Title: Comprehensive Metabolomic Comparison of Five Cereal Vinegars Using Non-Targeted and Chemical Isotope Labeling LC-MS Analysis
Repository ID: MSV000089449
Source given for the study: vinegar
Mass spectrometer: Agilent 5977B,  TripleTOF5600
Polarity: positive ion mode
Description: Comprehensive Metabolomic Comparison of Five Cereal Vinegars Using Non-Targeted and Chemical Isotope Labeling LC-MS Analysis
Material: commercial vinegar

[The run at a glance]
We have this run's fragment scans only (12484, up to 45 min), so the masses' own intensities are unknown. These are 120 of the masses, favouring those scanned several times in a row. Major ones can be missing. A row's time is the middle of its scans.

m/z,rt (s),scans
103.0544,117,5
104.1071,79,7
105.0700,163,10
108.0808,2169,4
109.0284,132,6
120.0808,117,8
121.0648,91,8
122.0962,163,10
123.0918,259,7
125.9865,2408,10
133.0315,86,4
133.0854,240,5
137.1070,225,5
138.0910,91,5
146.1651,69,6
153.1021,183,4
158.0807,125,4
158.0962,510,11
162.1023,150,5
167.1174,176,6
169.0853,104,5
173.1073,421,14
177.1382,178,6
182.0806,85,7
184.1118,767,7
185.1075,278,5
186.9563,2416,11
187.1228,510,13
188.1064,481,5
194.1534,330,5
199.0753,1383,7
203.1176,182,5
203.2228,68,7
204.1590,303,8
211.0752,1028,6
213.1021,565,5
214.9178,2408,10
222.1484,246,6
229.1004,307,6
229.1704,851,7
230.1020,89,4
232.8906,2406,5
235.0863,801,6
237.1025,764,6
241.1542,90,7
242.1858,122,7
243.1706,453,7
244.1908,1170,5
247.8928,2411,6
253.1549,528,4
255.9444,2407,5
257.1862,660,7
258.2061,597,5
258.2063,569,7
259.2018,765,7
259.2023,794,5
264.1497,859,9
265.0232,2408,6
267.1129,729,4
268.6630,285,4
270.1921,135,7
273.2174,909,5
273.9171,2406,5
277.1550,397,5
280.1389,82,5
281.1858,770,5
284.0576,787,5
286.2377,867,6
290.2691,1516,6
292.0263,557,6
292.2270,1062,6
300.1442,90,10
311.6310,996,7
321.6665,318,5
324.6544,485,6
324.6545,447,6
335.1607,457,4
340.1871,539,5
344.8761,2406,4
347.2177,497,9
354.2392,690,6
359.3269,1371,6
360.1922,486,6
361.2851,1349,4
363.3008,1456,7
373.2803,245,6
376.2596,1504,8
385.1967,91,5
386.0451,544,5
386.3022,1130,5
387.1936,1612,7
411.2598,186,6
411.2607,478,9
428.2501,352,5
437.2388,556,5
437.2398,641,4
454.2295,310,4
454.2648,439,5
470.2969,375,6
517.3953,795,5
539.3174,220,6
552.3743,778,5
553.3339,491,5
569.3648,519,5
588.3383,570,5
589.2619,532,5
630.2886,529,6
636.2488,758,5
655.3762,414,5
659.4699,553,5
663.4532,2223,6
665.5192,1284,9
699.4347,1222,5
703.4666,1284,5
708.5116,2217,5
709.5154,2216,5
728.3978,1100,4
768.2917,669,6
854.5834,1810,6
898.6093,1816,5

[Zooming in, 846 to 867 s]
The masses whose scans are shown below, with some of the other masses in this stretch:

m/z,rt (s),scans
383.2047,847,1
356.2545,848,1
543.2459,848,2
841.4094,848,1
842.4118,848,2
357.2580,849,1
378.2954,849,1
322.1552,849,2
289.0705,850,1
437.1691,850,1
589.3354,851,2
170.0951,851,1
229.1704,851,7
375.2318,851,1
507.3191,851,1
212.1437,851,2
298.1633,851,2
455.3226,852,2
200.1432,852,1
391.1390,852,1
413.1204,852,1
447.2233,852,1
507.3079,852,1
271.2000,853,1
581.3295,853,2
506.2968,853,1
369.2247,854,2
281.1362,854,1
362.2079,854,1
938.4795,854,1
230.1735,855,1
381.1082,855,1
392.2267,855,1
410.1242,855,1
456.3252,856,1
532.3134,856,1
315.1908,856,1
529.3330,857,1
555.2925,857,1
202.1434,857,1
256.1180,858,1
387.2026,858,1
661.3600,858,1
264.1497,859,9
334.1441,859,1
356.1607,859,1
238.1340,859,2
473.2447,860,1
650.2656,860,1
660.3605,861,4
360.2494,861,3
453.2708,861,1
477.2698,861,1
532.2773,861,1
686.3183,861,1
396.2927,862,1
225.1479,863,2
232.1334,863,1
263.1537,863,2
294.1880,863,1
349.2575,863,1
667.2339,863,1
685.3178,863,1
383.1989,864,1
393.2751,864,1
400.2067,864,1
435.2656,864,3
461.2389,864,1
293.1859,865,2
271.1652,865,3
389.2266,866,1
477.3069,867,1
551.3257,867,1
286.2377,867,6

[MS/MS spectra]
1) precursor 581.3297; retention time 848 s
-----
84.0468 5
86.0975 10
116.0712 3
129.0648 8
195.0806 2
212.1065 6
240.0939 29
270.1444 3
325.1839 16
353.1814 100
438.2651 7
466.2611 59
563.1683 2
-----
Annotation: C27H45N6O8+; most likely C27H44N6O8 as [M+H]+. No structure assigned.
Annotated peaks: 86.0975 = C5H12N+; 212.1065 = C14H14NO+; 240.0939 = C5H14N5O6+; 353.1814 = C16H25N4O5+; 466.2611 = C26H34N4O4+•

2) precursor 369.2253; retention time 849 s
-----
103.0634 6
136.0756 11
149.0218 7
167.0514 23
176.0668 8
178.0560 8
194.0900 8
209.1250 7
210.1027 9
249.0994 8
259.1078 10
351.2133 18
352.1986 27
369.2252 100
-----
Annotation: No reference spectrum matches. No formula scored well. Precursor loses NH3 to 352.1986, H2O to 351.2133.

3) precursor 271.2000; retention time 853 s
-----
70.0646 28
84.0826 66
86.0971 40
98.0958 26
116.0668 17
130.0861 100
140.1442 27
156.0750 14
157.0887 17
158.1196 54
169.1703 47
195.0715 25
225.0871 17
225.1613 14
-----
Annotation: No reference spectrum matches. No formula scored well. Small ions: 169.1703 C10H21N2+, 98.0958 C6H12N+, 86.0971 C5H12N+, 70.0646 C4H8N+. Commonly read as 86.0971 (leucine or isoleucine immonium), 70.0646 (proline immonium), though other structures fit.

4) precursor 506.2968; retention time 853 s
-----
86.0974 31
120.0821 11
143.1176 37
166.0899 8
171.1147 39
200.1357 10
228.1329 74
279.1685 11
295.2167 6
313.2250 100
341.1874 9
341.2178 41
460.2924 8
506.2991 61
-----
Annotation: C25H40N5O6+; most likely C25H39N5O6 as [M+H]+. No structure assigned.
Annotated peaks: 86.0974 = C5H12N+; 143.1176 = C7H15N2O+; 228.1329 = C10H18N3O3+; 295.2167 = C20H27N2+; 341.1874 = C20H25N2O3+; 341.2178 = C16H29N4O4+; 460.2924 = C24H38N5O4+ (CH2O2 lost); 506.2991 = precursor

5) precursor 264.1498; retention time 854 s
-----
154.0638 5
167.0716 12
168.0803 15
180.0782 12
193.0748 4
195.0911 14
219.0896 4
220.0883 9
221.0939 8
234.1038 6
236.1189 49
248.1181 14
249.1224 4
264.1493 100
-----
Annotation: C17H18N3+; most likely C17H17N3 as [M+H]+. No structure assigned.
Annotated peaks: 168.0803 = C12H10N+ (C5H8N2 lost); 193.0748 = C13H9N2+ (C4H9N lost); 195.0911 = C13H11N2+ (C4H7N lost); 220.0883 = C14H10N3+ (C3H8 lost); 221.0939 = C14H11N3+•; 234.1038 = C15H12N3+ (C2H6 lost); 236.1189 = C15H14N3+ (C2H4 lost); 248.1181 = C16H14N3+ (CH4 lost); 264.1493 = precursor

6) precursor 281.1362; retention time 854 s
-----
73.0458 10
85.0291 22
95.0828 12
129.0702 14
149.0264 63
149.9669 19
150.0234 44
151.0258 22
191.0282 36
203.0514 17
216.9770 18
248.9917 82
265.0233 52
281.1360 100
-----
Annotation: Best ion formula, uncertain: C13H22NaO5+. Another ion of the same compound would help confirm this. Some main peaks are unassigned, so the spectrum may be mixed.

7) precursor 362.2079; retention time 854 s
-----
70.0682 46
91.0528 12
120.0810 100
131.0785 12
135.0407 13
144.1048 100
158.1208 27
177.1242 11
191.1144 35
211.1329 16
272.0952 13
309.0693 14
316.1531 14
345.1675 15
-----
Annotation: C19H28N3O4+; most likely C19H27N3O4 as [M+H]+. No structure assigned.

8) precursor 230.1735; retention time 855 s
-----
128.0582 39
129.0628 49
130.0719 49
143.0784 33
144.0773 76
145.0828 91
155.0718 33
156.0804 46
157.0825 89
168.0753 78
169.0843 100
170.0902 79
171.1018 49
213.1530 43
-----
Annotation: Best ion formula, uncertain: C15H21N2+. What was isolated is the M+1 isotope of that ion.

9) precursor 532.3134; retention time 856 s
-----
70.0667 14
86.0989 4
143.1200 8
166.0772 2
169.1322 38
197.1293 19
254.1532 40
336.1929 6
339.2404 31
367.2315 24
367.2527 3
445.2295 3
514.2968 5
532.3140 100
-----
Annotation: C27H42N5O6+; most likely C27H41N5O6 as [M+H]+. No structure assigned.
Annotated peaks: 197.1293 = C10H17N2O2+; 254.1532 = C17H20NO+; 336.1929 = C17H26N3O4+; 339.2404 = C17H31N4O3+; 367.2315 = C18H31N4O4+; 367.2527 = C15H35N4O6+; 532.3140 = precursor
Structure candidates for C27H41N5O6 [M+H]+, most likely first: CCC(C)C(NC(=O)CNC(=O)C(NC(=O)C1CCCN1)C(C)C)C(=O)NC(Cc1ccccc1)C(=O)O (in silico) (7%); CC(C)CC(NC(=O)CNC(=O)C(NC(=O)C1CCCN1)C(C)C)C(=O)NC(Cc1ccccc1)C(=O)O (in silico) (4%); something else (89%)

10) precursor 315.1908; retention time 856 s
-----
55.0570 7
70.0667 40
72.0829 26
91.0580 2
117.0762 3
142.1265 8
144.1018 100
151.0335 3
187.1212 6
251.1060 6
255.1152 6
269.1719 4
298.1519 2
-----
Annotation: Best ion formula, uncertain: C15H27N2O5+.
Annotated peaks: 144.1018 = C7H14NO2+

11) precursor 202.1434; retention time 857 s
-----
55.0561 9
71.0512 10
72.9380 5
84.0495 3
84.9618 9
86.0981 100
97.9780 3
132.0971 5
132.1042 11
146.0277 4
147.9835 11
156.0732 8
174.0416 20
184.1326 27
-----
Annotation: C10H20NO3+; most likely C10H19NO3 as [M+H]+. No structure assigned. Some main peaks are unassigned, so the spectrum may be mixed.

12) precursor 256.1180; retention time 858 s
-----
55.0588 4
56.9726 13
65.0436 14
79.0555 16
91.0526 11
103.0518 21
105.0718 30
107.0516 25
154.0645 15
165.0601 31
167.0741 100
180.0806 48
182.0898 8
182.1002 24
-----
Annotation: Best ion formula, uncertain: C12H18NO5+. Some main peaks are unassigned, so the spectrum may be mixed.

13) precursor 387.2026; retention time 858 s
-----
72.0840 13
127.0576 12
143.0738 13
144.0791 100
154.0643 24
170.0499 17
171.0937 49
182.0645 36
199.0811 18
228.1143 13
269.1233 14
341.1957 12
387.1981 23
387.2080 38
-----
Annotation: Best ion formula, uncertain: C20H27N4O4+.
Annotated peaks: 143.0738 = C10H9N+•; 154.0643 = C11H8N+; 199.0811 = C7H11N4O3+; 228.1143 = C13H14N3O+; 269.1233 = C11H17N4O4+; 341.1957 = C19H25N4O2+ (CH2O2 lost)
Structure candidates for C20H26N4O4 [M+H]+, most likely first: CC(C)C(CO)NC(=O)CC1NC(=O)N(CCc2c[nH]c3ccccc23)C1=O (20%); something else (80%)

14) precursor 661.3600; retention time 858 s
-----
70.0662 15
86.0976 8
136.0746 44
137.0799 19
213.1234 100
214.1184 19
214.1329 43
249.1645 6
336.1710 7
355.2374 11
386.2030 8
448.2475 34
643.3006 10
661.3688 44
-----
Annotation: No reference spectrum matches. No formula scored well. Small ions: 86.0976 C5H12N+, 70.0662 C4H8N+. Commonly read as 70.0662 (proline immonium), though other structures fit.

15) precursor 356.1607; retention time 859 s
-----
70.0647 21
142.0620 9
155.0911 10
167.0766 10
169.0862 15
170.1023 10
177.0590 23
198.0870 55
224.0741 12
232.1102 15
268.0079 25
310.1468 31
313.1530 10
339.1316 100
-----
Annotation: Best ion formula, uncertain: C19H22N3O4+.
Annotated peaks: 70.0647 = C4H8N+; 142.0620 = C5H8N3O2+; 169.0862 = C9H13O3+; 198.0870 = C8H12N3O3+; 232.1102 = C14H16O3+•; 313.1530 = C18H21N2O3+ (HNCO lost); 339.1316 = C19H19N2O4+ (NH3 lost)

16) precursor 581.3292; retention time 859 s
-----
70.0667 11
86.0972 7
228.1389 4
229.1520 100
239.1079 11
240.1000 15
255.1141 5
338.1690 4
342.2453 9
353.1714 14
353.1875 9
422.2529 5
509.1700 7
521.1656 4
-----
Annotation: C27H45N6O8+; most likely C27H44N6O8 as [M+H]+. No structure assigned. Likely class: Polypeptides. A better scan would help confirm this.
Annotated peaks: 86.0972 = C5H12N+; 239.1079 = C16H15O2+; 255.1141 = C15H15N2O2+; 342.2453 = C22H32NO2+; 353.1714 = C17H25N2O6+

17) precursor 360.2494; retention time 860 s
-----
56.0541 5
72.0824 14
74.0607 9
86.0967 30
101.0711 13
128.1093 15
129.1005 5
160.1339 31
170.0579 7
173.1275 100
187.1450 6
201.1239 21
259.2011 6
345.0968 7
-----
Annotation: C17H34N3O5+; most likely C17H33N3O5 as [M+H]+. No structure assigned.
Annotated peaks: 74.0607 = C3H8NO+; 86.0967 = C5H12N+; 101.0711 = C4H9N2O+; 160.1339 = C8H18NO2+; 173.1275 = C8H17N2O2+; 187.1450 = C9H19N2O2+; 201.1239 = C9H17N2O3+; 259.2011 = C13H27N2O3+

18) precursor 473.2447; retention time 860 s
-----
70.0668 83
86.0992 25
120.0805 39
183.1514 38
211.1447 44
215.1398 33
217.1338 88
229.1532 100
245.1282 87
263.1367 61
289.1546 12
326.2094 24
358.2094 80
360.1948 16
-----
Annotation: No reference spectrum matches. No formula scored well. Small ions: 120.0805 C8H10N+. Commonly read as 120.0805 (phenylalanine immonium), though other structures fit.

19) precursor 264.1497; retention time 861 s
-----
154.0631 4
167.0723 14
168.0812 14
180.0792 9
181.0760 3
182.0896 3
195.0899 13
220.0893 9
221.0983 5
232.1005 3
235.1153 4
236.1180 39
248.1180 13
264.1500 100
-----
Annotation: Composition C17H18N3+; not identified further. A better scan would help confirm this.
Annotated peaks: 167.0723 = C12H9N+•; 168.0812 = C12H10N+ (C5H8N2 lost); 181.0760 = C12H9N2+ (C5H9N lost); 236.1180 = C15H14N3+ (C2H4 lost); 248.1180 = C16H14N3+ (CH4 lost); 264.1500 = precursor

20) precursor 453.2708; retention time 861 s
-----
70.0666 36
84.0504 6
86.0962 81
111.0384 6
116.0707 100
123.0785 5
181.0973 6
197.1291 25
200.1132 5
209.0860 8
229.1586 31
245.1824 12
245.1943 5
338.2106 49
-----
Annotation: C22H37N4O6+; most likely C22H36N4O6 as [M+H]+. No structure assigned.
Annotated peaks: 86.0962 = C5H12N+; 116.0707 = C5H10NO2+; 181.0973 = C9H13N2O2+; 197.1291 = C10H17N2O2+; 229.1586 = C16H21O+

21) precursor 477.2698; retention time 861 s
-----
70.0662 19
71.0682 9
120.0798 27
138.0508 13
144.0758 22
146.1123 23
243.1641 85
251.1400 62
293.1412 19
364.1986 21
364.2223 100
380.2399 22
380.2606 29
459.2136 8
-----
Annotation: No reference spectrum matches. No formula scored well. Small ions: 144.0758 C5H10N3O2+, 70.0662 C4H8N+. Commonly read as 70.0662 (proline immonium), though other structures fit.

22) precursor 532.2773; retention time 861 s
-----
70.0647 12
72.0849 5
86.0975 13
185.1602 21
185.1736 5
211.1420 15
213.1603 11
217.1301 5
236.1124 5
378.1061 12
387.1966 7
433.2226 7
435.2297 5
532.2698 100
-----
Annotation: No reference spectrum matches. No formula scored well. Small ions: 86.0975 C5H12N+, 70.0647 C4H8N+. Commonly read as 86.0975 (leucine or isoleucine immonium), 70.0647 (proline immonium), though other structures fit.

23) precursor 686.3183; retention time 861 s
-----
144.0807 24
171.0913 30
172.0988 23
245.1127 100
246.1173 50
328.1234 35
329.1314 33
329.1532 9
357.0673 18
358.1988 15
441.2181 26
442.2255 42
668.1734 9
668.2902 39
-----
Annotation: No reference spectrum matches. Ranked ion formulas (unconfirmed): C38H48N5O3S2+, score 0.10. Small ions: 171.0913 C11H11N2+, 144.0807 C10H10N+.

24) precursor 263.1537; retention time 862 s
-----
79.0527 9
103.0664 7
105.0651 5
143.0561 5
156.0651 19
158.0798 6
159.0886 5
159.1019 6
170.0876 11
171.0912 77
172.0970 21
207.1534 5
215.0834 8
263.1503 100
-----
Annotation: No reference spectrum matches. Ranked ion formulas (unconfirmed): C18H19N2+, score 0.10. Small ions: 105.0651 C3H9N2O2+.

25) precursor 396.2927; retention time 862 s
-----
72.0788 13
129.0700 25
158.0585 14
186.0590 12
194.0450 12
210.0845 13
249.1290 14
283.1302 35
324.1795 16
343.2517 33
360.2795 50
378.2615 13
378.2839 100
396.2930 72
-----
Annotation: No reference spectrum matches. No formula scored well. Precursor loses H2O to 378.2839. Small ions: 129.0700 C10H9+.

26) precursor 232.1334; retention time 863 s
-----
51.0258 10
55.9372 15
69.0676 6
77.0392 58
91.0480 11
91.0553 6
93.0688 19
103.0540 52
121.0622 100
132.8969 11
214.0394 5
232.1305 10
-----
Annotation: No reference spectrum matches. No formula scored well. Small ions: 103.0540 C8H7+, 91.0553 C7H7+, 77.0392 C6H5+.

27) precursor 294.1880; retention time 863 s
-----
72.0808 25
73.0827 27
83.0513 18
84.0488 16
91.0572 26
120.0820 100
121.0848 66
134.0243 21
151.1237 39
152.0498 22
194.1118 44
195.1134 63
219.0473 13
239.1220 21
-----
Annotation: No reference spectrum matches. No formula scored well. Small ions: 121.0848 C5H13O3+, 120.0820 C8H10N+, 72.0808 C4H10N+. Commonly read as 120.0820 (phenylalanine immonium), though other structures fit.

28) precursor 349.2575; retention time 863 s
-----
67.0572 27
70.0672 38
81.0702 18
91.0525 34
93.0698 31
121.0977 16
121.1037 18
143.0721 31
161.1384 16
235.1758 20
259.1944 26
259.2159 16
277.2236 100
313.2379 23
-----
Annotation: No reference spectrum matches. No formula scored well. Precursor loses 2 H2O to 313.2379. Small ions: 93.0698 C7H9+, 81.0702 C6H9+.

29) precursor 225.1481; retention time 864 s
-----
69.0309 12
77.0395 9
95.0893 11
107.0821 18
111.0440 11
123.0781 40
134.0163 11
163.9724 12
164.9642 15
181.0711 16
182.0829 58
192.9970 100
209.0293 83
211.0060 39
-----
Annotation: Best ion formula, uncertain: C13H21O3+. Another ion of the same compound would help confirm this. Some main peaks are unassigned, so the spectrum may be mixed.

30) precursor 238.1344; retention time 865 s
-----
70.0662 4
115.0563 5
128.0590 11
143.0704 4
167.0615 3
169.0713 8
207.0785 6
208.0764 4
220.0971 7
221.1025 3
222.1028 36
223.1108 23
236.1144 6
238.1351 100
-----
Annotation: Best ion formula, uncertain: C15H16N3+.
Annotated peaks: 70.0662 = C4H8N+; 167.0615 = C11H7N2+ (C4H9N lost); 222.1028 = C14H12N3+ (CH4 lost); 223.1108 = C14H13N3+•; 238.1351 = precursor
Structure candidates for C15H15N3 [M+H]+, most likely first: 2,7-dimethylacridine-3,6-diamine, Cc1cc2cc3cc(C)c(N)cc3nc2cc1N (50%); something else (50%)

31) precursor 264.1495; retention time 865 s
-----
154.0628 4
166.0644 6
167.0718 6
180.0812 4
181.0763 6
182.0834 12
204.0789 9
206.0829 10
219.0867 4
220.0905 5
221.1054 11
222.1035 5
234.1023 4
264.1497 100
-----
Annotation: C17H18N3+; most likely C17H17N3 as [M+H]+. No structure assigned. A better scan would help confirm this.
Annotated peaks: 166.0644 = C12H8N+ (C5H10N2 lost); 167.0718 = C12H9N+•; 180.0812 = C13H10N+ (C4H8N2 lost); 181.0763 = C12H9N2+ (C5H9N lost); 182.0834 = C12H10N2+•; 206.0829 = C14H10N2+•; 222.1035 = C14H12N3+ (C3H6 lost); 234.1023 = C15H12N3+ (C2H6 lost); 264.1497 = precursor

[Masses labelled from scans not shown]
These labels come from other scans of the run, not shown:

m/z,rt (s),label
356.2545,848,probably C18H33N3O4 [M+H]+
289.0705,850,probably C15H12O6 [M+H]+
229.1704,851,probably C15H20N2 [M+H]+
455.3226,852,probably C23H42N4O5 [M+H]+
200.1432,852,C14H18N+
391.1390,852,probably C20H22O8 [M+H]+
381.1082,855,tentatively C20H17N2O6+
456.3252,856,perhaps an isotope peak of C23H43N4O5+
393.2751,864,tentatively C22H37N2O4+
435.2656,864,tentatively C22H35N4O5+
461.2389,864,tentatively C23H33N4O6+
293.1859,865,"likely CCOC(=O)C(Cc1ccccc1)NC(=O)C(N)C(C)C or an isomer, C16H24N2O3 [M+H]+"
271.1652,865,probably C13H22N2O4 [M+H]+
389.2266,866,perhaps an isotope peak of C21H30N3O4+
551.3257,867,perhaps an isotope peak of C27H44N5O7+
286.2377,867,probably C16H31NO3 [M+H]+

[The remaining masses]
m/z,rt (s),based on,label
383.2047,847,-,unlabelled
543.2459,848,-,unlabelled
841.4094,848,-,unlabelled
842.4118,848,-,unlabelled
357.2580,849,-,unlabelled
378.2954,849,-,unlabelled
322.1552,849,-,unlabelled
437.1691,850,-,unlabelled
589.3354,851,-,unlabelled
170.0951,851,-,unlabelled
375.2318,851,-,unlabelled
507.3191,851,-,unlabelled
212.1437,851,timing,probably [M+H-NH3]+ of the molecule that gives 229.1704 (C15H20N2)
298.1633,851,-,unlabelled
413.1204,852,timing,probably [M+Na]+ of the molecule that gives 391.1390 (C20H22O8)
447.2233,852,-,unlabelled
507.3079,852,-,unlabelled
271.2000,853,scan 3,unlabelled
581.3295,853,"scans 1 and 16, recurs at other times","probably C27H44N6O8 [M+H]+ (perhaps background, or a peak's tail)"
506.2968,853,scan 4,probably C25H39N5O6 [M+H]+
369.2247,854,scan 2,unlabelled
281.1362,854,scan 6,tentatively C13H22NaO5+ (the spectrum may be mixed)
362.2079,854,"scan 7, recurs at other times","probably C19H27N3O4 [M+H]+ (perhaps background, or a peak's tail)"
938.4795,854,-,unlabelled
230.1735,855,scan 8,perhaps an isotope peak of C15H21N2+
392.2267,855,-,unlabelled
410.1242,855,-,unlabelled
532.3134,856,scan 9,probably C27H41N5O6 [M+H]+
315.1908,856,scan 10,tentatively C15H27N2O5+
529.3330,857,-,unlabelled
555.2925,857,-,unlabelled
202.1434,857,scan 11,probably C10H19NO3 [M+H]+ (the spectrum may be mixed)
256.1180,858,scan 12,tentatively C12H18NO5+ (the spectrum may be mixed)
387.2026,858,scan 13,tentatively C20H27N4O4+
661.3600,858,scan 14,unlabelled
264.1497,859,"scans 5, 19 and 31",probably C17H17N3 [M+H]+
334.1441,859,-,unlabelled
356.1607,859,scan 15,tentatively C19H22N3O4+
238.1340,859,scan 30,tentatively C15H16N3+
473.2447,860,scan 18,unlabelled
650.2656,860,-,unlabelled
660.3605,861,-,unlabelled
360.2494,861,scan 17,probably C17H33N3O5 [M+H]+
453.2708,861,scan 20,probably C22H36N4O6 [M+H]+
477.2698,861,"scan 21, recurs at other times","unlabelled (perhaps background, or a peak's tail)"
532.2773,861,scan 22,unlabelled
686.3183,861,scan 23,unlabelled
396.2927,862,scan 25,unlabelled
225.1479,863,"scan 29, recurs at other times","tentatively C13H21O3+ (the spectrum may be mixed) (perhaps background, or a peak's tail)"
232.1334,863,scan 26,unlabelled
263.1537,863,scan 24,unlabelled
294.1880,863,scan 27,unlabelled
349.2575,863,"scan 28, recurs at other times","unlabelled (perhaps background, or a peak's tail)"
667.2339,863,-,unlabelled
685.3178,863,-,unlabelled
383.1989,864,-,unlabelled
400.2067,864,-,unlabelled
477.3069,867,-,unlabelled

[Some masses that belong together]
- At 851 s, 2 masses probably come from one molecule, C15H20N2: 229.1704 [M+H]+ and 212.1437 [M+H-NH3]+.
- At 852 s, 2 masses probably come from one molecule, C20H22O8: 391.1390 [M+H]+ and 413.1204 [M+Na]+.